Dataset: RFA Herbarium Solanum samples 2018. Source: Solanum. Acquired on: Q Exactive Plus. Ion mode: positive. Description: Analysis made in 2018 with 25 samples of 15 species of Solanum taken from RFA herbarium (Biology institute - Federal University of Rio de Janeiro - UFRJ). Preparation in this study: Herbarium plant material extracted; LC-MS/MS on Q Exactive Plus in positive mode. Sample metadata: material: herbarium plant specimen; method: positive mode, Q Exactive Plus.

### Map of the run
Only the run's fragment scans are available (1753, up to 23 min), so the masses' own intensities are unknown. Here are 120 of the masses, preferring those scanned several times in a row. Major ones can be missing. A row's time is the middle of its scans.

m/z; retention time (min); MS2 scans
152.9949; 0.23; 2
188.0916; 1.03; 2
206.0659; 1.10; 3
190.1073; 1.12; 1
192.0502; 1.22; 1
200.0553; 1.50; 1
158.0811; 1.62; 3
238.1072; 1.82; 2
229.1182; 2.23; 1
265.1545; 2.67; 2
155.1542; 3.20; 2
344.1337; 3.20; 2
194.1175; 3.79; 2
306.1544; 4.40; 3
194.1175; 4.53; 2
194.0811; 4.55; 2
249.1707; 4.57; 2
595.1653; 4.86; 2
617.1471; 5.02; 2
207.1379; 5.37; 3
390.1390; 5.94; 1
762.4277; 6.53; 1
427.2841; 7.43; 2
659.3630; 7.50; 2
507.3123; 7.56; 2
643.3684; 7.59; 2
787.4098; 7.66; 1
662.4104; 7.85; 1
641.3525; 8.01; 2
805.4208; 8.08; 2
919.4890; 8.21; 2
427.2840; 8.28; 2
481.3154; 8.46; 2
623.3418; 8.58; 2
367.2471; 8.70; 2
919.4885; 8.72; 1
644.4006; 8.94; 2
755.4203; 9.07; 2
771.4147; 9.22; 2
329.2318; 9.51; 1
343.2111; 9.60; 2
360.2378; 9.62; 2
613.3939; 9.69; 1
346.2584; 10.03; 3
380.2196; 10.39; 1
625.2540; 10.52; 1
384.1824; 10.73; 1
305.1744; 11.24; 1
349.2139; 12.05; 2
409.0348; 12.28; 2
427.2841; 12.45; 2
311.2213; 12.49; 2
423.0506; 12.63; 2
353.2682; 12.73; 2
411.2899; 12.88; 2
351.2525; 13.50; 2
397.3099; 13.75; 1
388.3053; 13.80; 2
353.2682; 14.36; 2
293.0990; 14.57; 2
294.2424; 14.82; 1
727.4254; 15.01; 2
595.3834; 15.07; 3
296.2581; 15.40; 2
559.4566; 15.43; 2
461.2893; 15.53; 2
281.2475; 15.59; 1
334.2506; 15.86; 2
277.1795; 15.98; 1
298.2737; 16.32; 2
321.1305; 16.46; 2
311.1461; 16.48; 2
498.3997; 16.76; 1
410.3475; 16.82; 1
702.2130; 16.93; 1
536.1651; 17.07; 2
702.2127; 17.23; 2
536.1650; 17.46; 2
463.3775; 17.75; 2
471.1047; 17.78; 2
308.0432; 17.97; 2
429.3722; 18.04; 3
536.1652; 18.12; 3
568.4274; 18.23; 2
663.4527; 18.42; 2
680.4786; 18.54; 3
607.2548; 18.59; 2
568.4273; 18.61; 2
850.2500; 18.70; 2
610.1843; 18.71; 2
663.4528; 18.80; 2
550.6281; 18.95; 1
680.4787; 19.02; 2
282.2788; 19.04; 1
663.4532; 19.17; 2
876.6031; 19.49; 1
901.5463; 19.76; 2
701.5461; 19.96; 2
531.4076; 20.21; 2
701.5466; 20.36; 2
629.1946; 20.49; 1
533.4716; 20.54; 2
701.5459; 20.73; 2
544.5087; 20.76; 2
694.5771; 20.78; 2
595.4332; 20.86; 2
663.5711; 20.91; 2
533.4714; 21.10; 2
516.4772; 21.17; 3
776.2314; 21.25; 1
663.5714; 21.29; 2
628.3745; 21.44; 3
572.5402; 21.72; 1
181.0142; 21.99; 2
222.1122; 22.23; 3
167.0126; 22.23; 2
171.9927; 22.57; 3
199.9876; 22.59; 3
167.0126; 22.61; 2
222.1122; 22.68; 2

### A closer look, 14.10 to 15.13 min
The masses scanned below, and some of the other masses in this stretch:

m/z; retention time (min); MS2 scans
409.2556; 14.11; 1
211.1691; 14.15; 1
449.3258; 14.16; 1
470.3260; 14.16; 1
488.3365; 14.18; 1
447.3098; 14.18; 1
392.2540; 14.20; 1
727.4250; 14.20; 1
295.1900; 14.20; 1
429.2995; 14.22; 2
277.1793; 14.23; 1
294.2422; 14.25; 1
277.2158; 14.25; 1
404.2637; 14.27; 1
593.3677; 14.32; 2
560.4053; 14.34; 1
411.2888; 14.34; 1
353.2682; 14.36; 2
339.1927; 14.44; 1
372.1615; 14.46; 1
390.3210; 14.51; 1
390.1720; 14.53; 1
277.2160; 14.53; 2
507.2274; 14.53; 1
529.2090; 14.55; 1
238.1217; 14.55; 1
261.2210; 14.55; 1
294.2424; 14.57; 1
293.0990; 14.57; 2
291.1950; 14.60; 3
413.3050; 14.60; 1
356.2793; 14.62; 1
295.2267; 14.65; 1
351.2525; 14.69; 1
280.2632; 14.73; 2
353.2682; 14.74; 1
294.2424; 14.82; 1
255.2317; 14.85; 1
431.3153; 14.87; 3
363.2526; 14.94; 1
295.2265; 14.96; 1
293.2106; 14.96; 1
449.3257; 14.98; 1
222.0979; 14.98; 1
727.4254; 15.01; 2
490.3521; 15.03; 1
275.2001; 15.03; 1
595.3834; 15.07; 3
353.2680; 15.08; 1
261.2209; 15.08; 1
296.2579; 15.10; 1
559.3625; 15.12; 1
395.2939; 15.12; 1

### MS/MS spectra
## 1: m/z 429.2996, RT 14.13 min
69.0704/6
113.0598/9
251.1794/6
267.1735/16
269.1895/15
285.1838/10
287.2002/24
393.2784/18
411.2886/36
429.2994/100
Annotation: Ion formula C27H41O4+; adduct and structure open.
Fragment ions:
- 429.2994 precursor
- 411.2886 C27H39O3+ (loss of H2O)
- 393.2784 C27H37O2+ (loss of 2 H2O)
- 287.2002 C19H27O2+
- 285.1838 C19H25O2+
- 269.1895 C19H25O+
- 267.1735 C19H23O+
- 251.1794 C19H23+
- 113.0598 C6H9O2+
- 69.0704 C5H9+

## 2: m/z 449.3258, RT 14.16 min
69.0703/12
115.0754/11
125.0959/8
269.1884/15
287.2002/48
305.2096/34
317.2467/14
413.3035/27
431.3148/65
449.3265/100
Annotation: Ion formula C27H45O5+; adduct and structure open.
Fragment ions:
- 449.3265 precursor
- 431.3148 C27H43O4+ (loss of H2O)
- 413.3035 C27H41O3+ (loss of 2 H2O)
- 317.2467 C21H33O2+
- 287.2002 C19H27O2+
- 125.0959 C8H13O+
- 115.0754 C6H11O2+
- 69.0703 C5H9+

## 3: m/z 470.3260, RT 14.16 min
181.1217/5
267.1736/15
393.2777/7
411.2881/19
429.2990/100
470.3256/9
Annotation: Ion formula C29H44NO4+; adduct and structure open. Another ion of the same compound would help confirm this.
Fragment ions:
- 470.3256 precursor
- 429.2990 C27H41O4+ (loss of C2H3N)
- 411.2881 C27H39O3+ (loss of C2H5NO)
- 393.2777 C27H37O2+ (loss of C2H7NO2)
- 267.1736 C19H23O+
- 181.1217 C11H17O2+

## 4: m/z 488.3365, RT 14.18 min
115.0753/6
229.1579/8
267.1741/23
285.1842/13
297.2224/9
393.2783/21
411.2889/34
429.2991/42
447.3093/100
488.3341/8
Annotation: Ion formula C29H46NO5+; adduct and structure open.
Fragment ions:
- 488.3341 precursor
- 447.3093 C27H43O5+ (loss of C2H3N)
- 429.2991 C27H41O4+ (loss of C2H5NO)
- 411.2889 C27H39O3+ (loss of C2H7NO2)
- 393.2783 C27H37O2+
- 285.1842 C19H25O2+
- 267.1741 C19H23O+
- 229.1579 C16H21O+
- 115.0753 C6H11O2+

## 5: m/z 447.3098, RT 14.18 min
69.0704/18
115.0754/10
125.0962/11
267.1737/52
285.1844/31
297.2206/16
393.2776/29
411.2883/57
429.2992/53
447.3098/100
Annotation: Ion formula C27H43O5+; adduct and structure open.
Fragment ions:
- 447.3098 precursor
- 429.2992 C27H41O4+ (loss of H2O)
- 411.2883 C27H39O3+ (loss of 2 H2O)
- 393.2776 C27H37O2+ (loss of 3 H2O)
- 297.2206 C21H29O+
- 285.1844 C19H25O2+
- 125.0962 C8H13O+
- 115.0754 C6H11O2+
- 69.0704 C5H9+

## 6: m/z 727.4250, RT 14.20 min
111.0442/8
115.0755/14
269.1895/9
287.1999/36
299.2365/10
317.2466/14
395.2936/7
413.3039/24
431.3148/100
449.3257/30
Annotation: Ion formula C38H63O13+; adduct and structure open. Likely class: Steroids and steroid derivatives.
Fragment ions:
- 449.3257 C27H45O5+
- 431.3148 C27H43O4+
- 413.3039 C27H41O3+
- 395.2936 C27H39O2+
- 317.2466 C21H33O2+
- 299.2365 C21H31O+
- 287.1999 C19H27O2+
- 269.1895 C19H25O+
- 115.0755 C6H11O2+
- 111.0442 C6H7O2+

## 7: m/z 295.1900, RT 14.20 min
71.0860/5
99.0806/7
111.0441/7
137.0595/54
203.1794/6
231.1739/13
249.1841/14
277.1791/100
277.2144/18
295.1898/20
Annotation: Likely formula C17H26O4 ([M+H]+, ion C17H27O4+).
Fragment ions:
- 295.1898 precursor
- 277.1791 C17H25O3+ (loss of H2O)
- 249.1841 C16H25O2+ (loss of CH2O2)
- 231.1739 C16H23O+ (loss of CH2O2 + H2O)
- 203.1794 C15H23+ (loss of C2H4O4)
- 137.0595 C8H9O2+
- 111.0441 C6H7O2+
- 99.0806 C6H11O+
- 71.0860 C5H11+

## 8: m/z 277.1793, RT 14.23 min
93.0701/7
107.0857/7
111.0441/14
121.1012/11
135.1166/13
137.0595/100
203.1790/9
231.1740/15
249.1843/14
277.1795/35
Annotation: Appears at about the same time as scan 7, and the two masses fit one molecule, C17H26O4, as [M+H]+ there and [M+H-H2O]+ here. That would make the ion C17H25O3+.
Fragment ions:
- 277.1795 precursor
- 249.1843 C16H25O2+ (loss of CO)
- 231.1740 C16H23O+ (loss of CH2O2)
- 203.1790 C15H23+ (loss of C2H2O3)
- 137.0595 C8H9O2+
- 135.1166 C10H15+
- 121.1012 C9H13+
- 111.0441 C6H7O2+
- 107.0857 C8H11+
- 93.0701 C7H9+

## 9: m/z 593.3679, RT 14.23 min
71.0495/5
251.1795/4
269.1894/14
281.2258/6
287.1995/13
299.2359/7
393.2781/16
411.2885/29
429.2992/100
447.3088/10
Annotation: Ion formula C33H53O9+; adduct and structure open. Likely class: Steroids and steroid derivatives.
Fragment ions:
- 447.3088 C27H43O5+
- 429.2992 C27H41O4+
- 411.2885 C27H39O3+
- 299.2359 C21H31O+
- 287.1995 C19H27O2+
- 281.2258 C21H29+
- 269.1894 C19H25O+
- 251.1795 C19H23+
- 71.0495 C4H7O+

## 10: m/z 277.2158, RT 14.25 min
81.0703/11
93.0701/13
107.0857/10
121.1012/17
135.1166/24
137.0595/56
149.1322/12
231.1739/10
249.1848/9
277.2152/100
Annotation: Ion formula C18H29O2+; adduct and structure open. Likely class: Fatty Acyls.
Fragment ions:
- 277.2152 precursor
- 249.1848 C16H25O2+ (loss of C2H4)
- 231.1739 C16H23O+ (loss of C2H6O)
- 149.1322 C11H17+
- 137.0595 C8H9O2+
- 135.1166 C10H15+
- 121.1012 C9H13+
- 107.0857 C8H11+
- 93.0701 C7H9+
- 81.0703 C6H9+

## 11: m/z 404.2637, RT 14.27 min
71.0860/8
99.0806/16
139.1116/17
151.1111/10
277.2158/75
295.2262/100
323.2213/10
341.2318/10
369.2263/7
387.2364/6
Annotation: Likely formula C20H34O7 ([M+NH4]+, ion C20H38NO7+).
Fragment ions:
- 387.2364 C20H35O7+ (loss of NH3)
- 369.2263 C20H33O6+ (loss of H2O + NH3)
- 341.2318 C19H33O5+ (loss of CH5NO2)
- 323.2213 C19H31O4+
- 295.2262 C18H31O3+
- 277.2158 C18H29O2+
- 151.1111 C10H15O+
- 139.1116 C9H15O+
- 99.0806 C6H11O+
- 71.0860 C5H11+

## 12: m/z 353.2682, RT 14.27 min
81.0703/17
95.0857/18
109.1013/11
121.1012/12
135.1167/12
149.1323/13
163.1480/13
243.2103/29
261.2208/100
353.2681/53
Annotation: [M+H]+ of MG 18:3, C21H36O4.
Fragment ions:
- 353.2681 precursor
- 261.2208 C18H29O+ (loss of C3H8O3)
- 243.2103 C18H27+
- 163.1480 C12H19+
- 149.1323 C11H17+
- 135.1167 C10H15+
- 121.1012 C9H13+
- 109.1013 C8H13+
- 95.0857 C7H11+
- 81.0703 C6H9+

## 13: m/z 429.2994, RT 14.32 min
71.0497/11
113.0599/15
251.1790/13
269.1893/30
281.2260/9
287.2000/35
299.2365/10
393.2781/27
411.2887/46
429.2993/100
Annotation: Ion formula C27H41O4+; adduct and structure open. Likely class: Steroids and steroid derivatives.
Fragment ions:
- 429.2993 precursor
- 411.2887 C27H39O3+ (loss of H2O)
- 393.2781 C27H37O2+ (loss of 2 H2O)
- 299.2365 C21H31O+
- 287.2000 C19H27O2+
- 281.2260 C21H29+
- 269.1893 C19H25O+
- 251.1790 C19H23+
- 113.0599 C6H9O2+
- 71.0497 C4H7O+

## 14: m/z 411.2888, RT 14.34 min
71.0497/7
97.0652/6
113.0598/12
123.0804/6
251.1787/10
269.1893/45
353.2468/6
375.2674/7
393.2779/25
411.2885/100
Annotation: Ion formula C27H39O3+; adduct and structure open.
Fragment ions:
- 411.2885 precursor
- 393.2779 C27H37O2+ (loss of H2O)
- 375.2674 C27H35O+ (loss of 2 H2O)
- 353.2468 C24H33O2+ (loss of C3H6O)
- 269.1893 C19H25O+
- 251.1787 C19H23+
- 123.0804 C8H11O+
- 113.0598 C6H9O2+
- 97.0652 C6H9O+
- 71.0497 C4H7O+

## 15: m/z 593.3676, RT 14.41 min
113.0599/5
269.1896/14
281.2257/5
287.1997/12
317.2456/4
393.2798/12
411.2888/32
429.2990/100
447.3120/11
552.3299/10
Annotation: Ion formula C33H53O9+; adduct and structure open. Likely class: Steroids and steroid derivatives.
Fragment ions:
- 552.3299 C30H48O9+•
- 429.2990 C27H41O4+
- 411.2888 C27H39O3+
- 287.1997 C19H27O2+
- 281.2257 C21H29+
- 269.1896 C19H25O+
- 113.0599 C6H9O2+

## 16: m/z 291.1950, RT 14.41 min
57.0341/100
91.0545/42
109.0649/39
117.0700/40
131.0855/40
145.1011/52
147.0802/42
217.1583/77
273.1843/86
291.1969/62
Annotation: Ion formula C18H27O3+; adduct and structure open.
Fragment ions:
- 291.1969 precursor
- 273.1843 C18H25O2+ (loss of H2O)
- 217.1583 C15H21O+ (loss of C3H6O2)
- 147.0802 C10H11O+
- 145.1011 C11H13+
- 131.0855 C10H11+
- 117.0700 C9H9+
- 109.0649 C7H9O+
- 91.0545 C7H7+
- 57.0341 C3H5O+

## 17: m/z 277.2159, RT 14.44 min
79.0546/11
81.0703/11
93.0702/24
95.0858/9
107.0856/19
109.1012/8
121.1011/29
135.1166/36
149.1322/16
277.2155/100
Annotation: Ion formula C18H29O2+; adduct and structure open.
Fragment ions:
- 277.2155 precursor
- 149.1322 C11H17+
- 135.1166 C10H15+
- 121.1011 C9H13+
- 109.1012 C8H13+
- 107.0856 C8H11+
- 95.0858 C7H11+
- 93.0702 C7H9+
- 81.0703 C6H9+
- 79.0546 C6H7+

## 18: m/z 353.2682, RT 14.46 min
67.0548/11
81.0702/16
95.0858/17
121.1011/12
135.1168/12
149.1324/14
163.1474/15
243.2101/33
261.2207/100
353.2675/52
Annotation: [M+H]+ of MG 18:3, C21H36O4.
Fragment ions:
- 353.2675 precursor
- 261.2207 C18H29O+ (loss of C3H8O3)
- 243.2101 C18H27+
- 163.1474 C12H19+
- 149.1324 C11H17+
- 135.1168 C10H15+
- 121.1011 C9H13+
- 95.0858 C7H11+
- 81.0702 C6H9+
- 67.0548 C5H7+

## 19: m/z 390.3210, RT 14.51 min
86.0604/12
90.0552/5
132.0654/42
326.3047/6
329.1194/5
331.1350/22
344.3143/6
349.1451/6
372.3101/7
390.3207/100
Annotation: Likely formula C21H43NO5 ([M+H]+, ion C21H44NO5+).
Chance of each structure for C21H43NO5 [M+H]+:
- CCCCCCCCCCCCCCC(O)C(O)C(CO)NC(C)C(=O)O (in silico), p=0.18
- none of these, p=0.82
Fragment ions:
- 390.3207 precursor
- 372.3101 C21H42NO4+ (loss of H2O)
- 326.3047 C20H40NO2+ (loss of CH2O2 + H2O)
- 132.0654 C5H10NO3+
- 90.0552 C3H8NO2+
- 86.0604 C4H8NO+

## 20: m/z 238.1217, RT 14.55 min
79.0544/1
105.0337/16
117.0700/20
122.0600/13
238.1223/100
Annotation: Ion formula C16H16NO+; adduct and structure open. May be an in-source fragment.
Fragment ions:
- 238.1223 precursor
- 122.0600 C7H8NO+
- 117.0700 C9H9+
- 105.0337 C7H5O+
- 79.0544 C6H7+

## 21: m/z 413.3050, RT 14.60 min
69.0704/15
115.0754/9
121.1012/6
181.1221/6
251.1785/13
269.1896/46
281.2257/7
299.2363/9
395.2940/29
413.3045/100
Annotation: Likely formula C27H40O3 ([M+H]+, ion C27H41O3+).
Fragment ions:
- 413.3045 precursor
- 395.2940 C27H39O2+ (loss of H2O)
- 299.2363 C21H31O+
- 281.2257 C21H29+
- 269.1896 C19H25O+
- 251.1785 C19H23+
- 181.1221 C11H17O2+
- 121.1012 C9H13+
- 115.0754 C6H11O2+
- 69.0704 C5H9+

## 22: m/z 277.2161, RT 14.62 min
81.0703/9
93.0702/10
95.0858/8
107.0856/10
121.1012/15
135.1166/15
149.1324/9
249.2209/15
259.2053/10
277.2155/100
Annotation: Ion formula C18H29O2+; adduct and structure open. Likely class: Fatty Acyls.
Fragment ions:
- 277.2155 precursor
- 259.2053 C18H27O+ (loss of H2O)
- 249.2209 C17H29O+ (loss of CO)
- 149.1324 C11H17+
- 135.1166 C10H15+
- 121.1012 C9H13+
- 107.0856 C8H11+
- 95.0858 C7H11+
- 93.0702 C7H9+
- 81.0703 C6H9+

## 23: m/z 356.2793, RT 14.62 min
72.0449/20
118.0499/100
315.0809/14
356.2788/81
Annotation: Ion formula C20H38NO4+; adduct and structure open.
Fragment ions:
- 356.2788 precursor
- 118.0499 C4H8NO3+
- 72.0449 C3H6NO+

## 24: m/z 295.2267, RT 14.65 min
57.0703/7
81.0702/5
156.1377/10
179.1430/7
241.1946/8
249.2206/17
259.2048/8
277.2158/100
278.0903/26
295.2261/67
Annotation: Ion formula C18H31O3+; adduct and structure open.
Fragment ions:
- 295.2261 precursor
- 277.2158 C18H29O2+ (loss of H2O)
- 259.2048 C18H27O+ (loss of 2 H2O)
- 249.2206 C17H29O+ (loss of CH2O2)
- 241.1946 C18H25+ (loss of 3 H2O)
- 179.1430 C12H19O+
- 81.0702 C6H9+
- 57.0703 C4H9+

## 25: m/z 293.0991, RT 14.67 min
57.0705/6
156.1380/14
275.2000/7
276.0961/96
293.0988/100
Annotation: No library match. No confident formula.

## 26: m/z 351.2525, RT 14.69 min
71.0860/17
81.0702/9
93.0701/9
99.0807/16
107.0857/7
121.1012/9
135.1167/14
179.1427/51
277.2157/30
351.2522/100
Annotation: Ion formula C21H35O4+; adduct and structure open.
Fragment ions:
- 351.2522 precursor
- 277.2157 C18H29O2+ (loss of C3H6O2)
- 179.1427 C12H19O+
- 135.1167 C10H15+
- 121.1012 C9H13+
- 107.0857 C8H11+
- 99.0807 C6H11O+
- 93.0701 C7H9+
- 81.0702 C6H9+
- 71.0860 C5H11+

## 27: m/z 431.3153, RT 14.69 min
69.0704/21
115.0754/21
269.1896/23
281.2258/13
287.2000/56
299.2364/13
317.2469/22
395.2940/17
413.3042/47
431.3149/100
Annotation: Ion formula C27H43O4+; adduct and structure open.
Fragment ions:
- 431.3149 precursor
- 413.3042 C27H41O3+ (loss of H2O)
- 395.2940 C27H39O2+ (loss of 2 H2O)
- 317.2469 C21H33O2+
- 299.2364 C21H31O+
- 287.2000 C19H27O2+
- 281.2258 C21H29+
- 269.1896 C19H25O+
- 115.0754 C6H11O2+
- 69.0704 C5H9+

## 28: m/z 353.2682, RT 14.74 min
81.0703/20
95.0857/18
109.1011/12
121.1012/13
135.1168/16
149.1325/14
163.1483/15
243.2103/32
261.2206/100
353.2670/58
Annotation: [M+H]+ of MG 18:3, C21H36O4.
Fragment ions:
- 353.2670 precursor
- 261.2206 C18H29O+ (loss of C3H8O3)
- 243.2103 C18H27+
- 163.1483 C12H19+
- 149.1325 C11H17+
- 135.1168 C10H15+
- 121.1012 C9H13+
- 109.1011 C8H13+
- 95.0857 C7H11+
- 81.0703 C6H9+

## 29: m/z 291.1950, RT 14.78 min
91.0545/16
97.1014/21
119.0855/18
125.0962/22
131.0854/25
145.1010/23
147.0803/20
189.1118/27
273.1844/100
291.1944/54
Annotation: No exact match. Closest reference: FA 18:2;O3 ([M+H-2H2O]+ 293.2111), shifted by -2.0157 (-H2). Ion formula C18H27O3+. The link is tentative.
Fragment ions:
- 291.1944 precursor
- 273.1844 C18H25O2+ (loss of H2O)
- 147.0803 C10H11O+
- 145.1010 C11H13+
- 131.0854 C10H11+
- 125.0962 C8H13O+
- 119.0855 C9H11+
- 97.1014 C7H13+
- 91.0545 C7H7+

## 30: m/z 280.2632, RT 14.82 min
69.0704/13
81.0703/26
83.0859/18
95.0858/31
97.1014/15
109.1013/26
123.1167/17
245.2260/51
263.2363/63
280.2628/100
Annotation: Ion formula C18H34NO+; adduct and structure open.
Fragment ions:
- 280.2628 precursor
- 263.2363 C18H31O+ (loss of NH3)
- 245.2260 C18H29+ (loss of H2O + NH3)
- 123.1167 C9H15+
- 109.1013 C8H13+
- 97.1014 C7H13+
- 95.0858 C7H11+
- 83.0859 C6H11+
- 81.0703 C6H9+
- 69.0704 C5H9+

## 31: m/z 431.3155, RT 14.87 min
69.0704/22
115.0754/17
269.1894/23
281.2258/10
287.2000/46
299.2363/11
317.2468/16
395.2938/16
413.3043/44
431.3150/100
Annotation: Ion formula C27H43O4+; adduct and structure open.
Fragment ions:
- 431.3150 precursor
- 413.3043 C27H41O3+ (loss of H2O)
- 395.2938 C27H39O2+ (loss of 2 H2O)
- 317.2468 C21H33O2+
- 299.2363 C21H31O+
- 287.2000 C19H27O2+
- 281.2258 C21H29+
- 269.1894 C19H25O+
- 115.0754 C6H11O2+
- 69.0704 C5H9+

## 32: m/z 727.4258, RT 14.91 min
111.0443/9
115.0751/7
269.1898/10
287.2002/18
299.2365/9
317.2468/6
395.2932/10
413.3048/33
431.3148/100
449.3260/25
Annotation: Ion formula C38H63O13+; adduct and structure open. Likely class: Steroids and steroid derivatives.
Fragment ions:
- 449.3260 C27H45O5+
- 431.3148 C27H43O4+
- 413.3048 C27H41O3+
- 395.2932 C27H39O2+
- 317.2468 C21H33O2+
- 299.2365 C21H31O+
- 287.2002 C19H27O2+
- 269.1898 C19H25O+
- 115.0751 C6H11O2+
- 111.0443 C6H7O2+

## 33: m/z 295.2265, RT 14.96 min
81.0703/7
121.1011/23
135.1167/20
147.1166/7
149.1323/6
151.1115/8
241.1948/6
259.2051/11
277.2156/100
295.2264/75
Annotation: Ion formula C18H31O3+; adduct and structure open.
Fragment ions:
- 295.2264 precursor
- 277.2156 C18H29O2+ (loss of H2O)
- 259.2051 C18H27O+ (loss of 2 H2O)
- 241.1948 C18H25+ (loss of 3 H2O)
- 151.1115 C10H15O+
- 149.1323 C11H17+
- 147.1166 C11H15+
- 135.1167 C10H15+
- 121.1011 C9H13+
- 81.0703 C6H9+

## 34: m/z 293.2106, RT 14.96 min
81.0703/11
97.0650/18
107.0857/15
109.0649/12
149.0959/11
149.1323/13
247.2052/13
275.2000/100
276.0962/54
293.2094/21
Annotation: Ion formula C18H29O3+; adduct and structure open.
Fragment ions:
- 293.2094 precursor
- 275.2000 C18H27O2+ (loss of H2O)
- 247.2052 C17H27O+ (loss of CH2O2)
- 149.1323 C11H17+
- 149.0959 C10H13O+
- 109.0649 C7H9O+
- 107.0857 C8H11+
- 97.0650 C6H9O+
- 81.0703 C6H9+

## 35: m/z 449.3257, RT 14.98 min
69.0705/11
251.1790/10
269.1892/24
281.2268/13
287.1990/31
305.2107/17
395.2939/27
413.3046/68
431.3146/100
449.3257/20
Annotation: Likely formula C27H44O5 ([M+H]+, ion C27H45O5+).
Fragment ions:
- 449.3257 precursor
- 431.3146 C27H43O4+ (loss of H2O)
- 413.3046 C27H41O3+ (loss of 2 H2O)
- 395.2939 C27H39O2+ (loss of 3 H2O)
- 305.2107 C19H29O3+
- 69.0705 C5H9+

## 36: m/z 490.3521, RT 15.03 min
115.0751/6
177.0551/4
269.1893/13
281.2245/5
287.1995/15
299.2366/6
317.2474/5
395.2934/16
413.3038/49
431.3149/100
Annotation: Ion formula C29H48NO5+; adduct and structure open.
Fragment ions:
- 431.3149 C27H43O4+ (loss of C2H5NO)
- 413.3038 C27H41O3+ (loss of C2H7NO2)
- 395.2934 C27H39O2+
- 317.2474 C21H33O2+
- 299.2366 C21H31O+
- 287.1995 C19H27O2+
- 269.1893 C19H25O+
- 177.0551 C10H9O3+
- 115.0751 C6H11O2+

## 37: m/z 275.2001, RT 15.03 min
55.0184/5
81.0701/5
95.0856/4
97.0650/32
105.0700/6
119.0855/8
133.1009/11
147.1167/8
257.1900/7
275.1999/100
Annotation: Ion formula C18H27O2+; adduct and structure open.
Fragment ions:
- 275.1999 precursor
- 257.1900 C18H25O+ (loss of H2O)
- 147.1167 C11H15+
- 133.1009 C10H13+
- 119.0855 C9H11+
- 105.0700 C8H9+
- 97.0650 C6H9O+
- 95.0856 C7H11+
- 81.0701 C6H9+
- 55.0184 C3H3O+

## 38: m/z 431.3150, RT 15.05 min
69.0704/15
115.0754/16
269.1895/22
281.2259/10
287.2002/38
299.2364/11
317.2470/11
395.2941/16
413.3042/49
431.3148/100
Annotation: Ion formula C27H43O4+; adduct and structure open.
Fragment ions:
- 431.3148 precursor
- 413.3042 C27H41O3+ (loss of H2O)
- 395.2941 C27H39O2+ (loss of 2 H2O)
- 317.2470 C21H33O2+
- 299.2364 C21H31O+
- 287.2002 C19H27O2+
- 281.2259 C21H29+
- 269.1895 C19H25O+
- 115.0754 C6H11O2+
- 69.0704 C5H9+

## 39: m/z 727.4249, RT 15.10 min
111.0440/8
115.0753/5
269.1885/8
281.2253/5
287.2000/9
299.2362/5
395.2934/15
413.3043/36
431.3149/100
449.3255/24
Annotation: Ion formula C38H63O13+; adduct and structure open. Likely class: Steroids and steroid derivatives.
Fragment ions:
- 449.3255 C27H45O5+
- 431.3149 C27H43O4+
- 413.3043 C27H41O3+
- 395.2934 C27H39O2+
- 299.2362 C21H31O+
- 287.2000 C19H27O2+
- 281.2253 C21H29+
- 115.0753 C6H11O2+
- 111.0440 C6H7O2+

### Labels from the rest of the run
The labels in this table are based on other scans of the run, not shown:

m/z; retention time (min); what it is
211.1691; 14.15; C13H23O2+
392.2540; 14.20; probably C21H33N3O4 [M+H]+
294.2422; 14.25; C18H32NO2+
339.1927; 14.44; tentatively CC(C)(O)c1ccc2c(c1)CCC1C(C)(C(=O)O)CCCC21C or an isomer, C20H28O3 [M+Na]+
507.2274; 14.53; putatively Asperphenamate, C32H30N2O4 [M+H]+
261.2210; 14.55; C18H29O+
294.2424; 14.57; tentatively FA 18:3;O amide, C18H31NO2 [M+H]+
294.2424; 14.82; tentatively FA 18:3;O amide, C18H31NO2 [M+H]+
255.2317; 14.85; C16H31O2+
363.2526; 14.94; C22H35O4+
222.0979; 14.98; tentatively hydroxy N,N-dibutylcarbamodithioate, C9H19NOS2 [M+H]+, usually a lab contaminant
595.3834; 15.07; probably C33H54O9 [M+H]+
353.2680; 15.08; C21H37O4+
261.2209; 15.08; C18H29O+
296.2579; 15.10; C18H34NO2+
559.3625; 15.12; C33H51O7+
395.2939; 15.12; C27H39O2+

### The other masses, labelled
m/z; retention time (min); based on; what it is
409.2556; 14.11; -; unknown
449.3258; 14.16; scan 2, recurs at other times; C27H45O5+ (perhaps background, or a peak's tail)
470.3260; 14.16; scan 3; probably C29H44NO4+
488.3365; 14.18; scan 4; C29H46NO5+
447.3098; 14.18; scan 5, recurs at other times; C27H43O5+ (perhaps background, or a peak's tail)
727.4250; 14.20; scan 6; C38H63O13+
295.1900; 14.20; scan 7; probably C17H26O4 [M+H]+
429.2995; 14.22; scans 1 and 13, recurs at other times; C27H41O4+ (perhaps background, or a peak's tail)
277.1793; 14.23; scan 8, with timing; probably [M+H-H2O]+ of the molecule that gives 295.1900 (C17H26O4)
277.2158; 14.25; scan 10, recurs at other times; C18H29O2+ (perhaps background, or a peak's tail)
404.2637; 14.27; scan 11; probably C20H34O7 [M+NH4]+
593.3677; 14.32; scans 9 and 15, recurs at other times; C33H53O9+ (perhaps background, or a peak's tail)
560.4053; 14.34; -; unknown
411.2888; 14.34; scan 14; C27H39O3+
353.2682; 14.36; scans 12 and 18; MG 18:3, C21H36O4 [M+H]+
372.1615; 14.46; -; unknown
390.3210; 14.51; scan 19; probably C21H43NO5 [M+H]+
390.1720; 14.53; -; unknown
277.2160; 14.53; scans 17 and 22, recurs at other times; C18H29O2+ (perhaps background, or a peak's tail)
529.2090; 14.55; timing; probably [M+Na]+ of the molecule that gives 507.2274 (putatively Asperphenamate)
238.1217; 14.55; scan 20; C16H16NO+
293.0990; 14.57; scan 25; unknown
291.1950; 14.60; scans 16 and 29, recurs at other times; C18H27O3+ (perhaps background, or a peak's tail)
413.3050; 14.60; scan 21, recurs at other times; probably C27H40O3 [M+H]+ (perhaps background, or a peak's tail)
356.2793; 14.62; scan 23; C20H38NO4+
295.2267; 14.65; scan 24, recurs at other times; C18H31O3+ (perhaps background, or a peak's tail)
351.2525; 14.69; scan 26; C21H35O4+
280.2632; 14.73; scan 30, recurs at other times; C18H34NO+ (perhaps background, or a peak's tail)
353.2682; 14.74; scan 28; MG 18:3, C21H36O4 [M+H]+
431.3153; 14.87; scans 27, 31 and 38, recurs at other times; C27H43O4+ (perhaps background, or a peak's tail)
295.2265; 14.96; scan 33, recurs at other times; C18H31O3+ (perhaps background, or a peak's tail)
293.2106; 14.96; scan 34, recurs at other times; C18H29O3+ (perhaps background, or a peak's tail)
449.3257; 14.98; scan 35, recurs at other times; probably C27H44O5 [M+H]+ (perhaps background, or a peak's tail)
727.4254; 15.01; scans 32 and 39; C38H63O13+
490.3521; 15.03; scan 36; C29H48NO5+
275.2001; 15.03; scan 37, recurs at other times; C18H27O2+ (perhaps background, or a peak's tail)

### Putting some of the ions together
- At 14.20 min, 2 masses probably come from one molecule, C17H26O4: 295.1900 [M+H]+ and 277.1793 [M+H-H2O]+.
- At 14.53 min, 2 masses probably come from one molecule, putatively Asperphenamate (C32H30N2O4): 507.2274 [M+H]+ and 529.2090 [M+Na]+.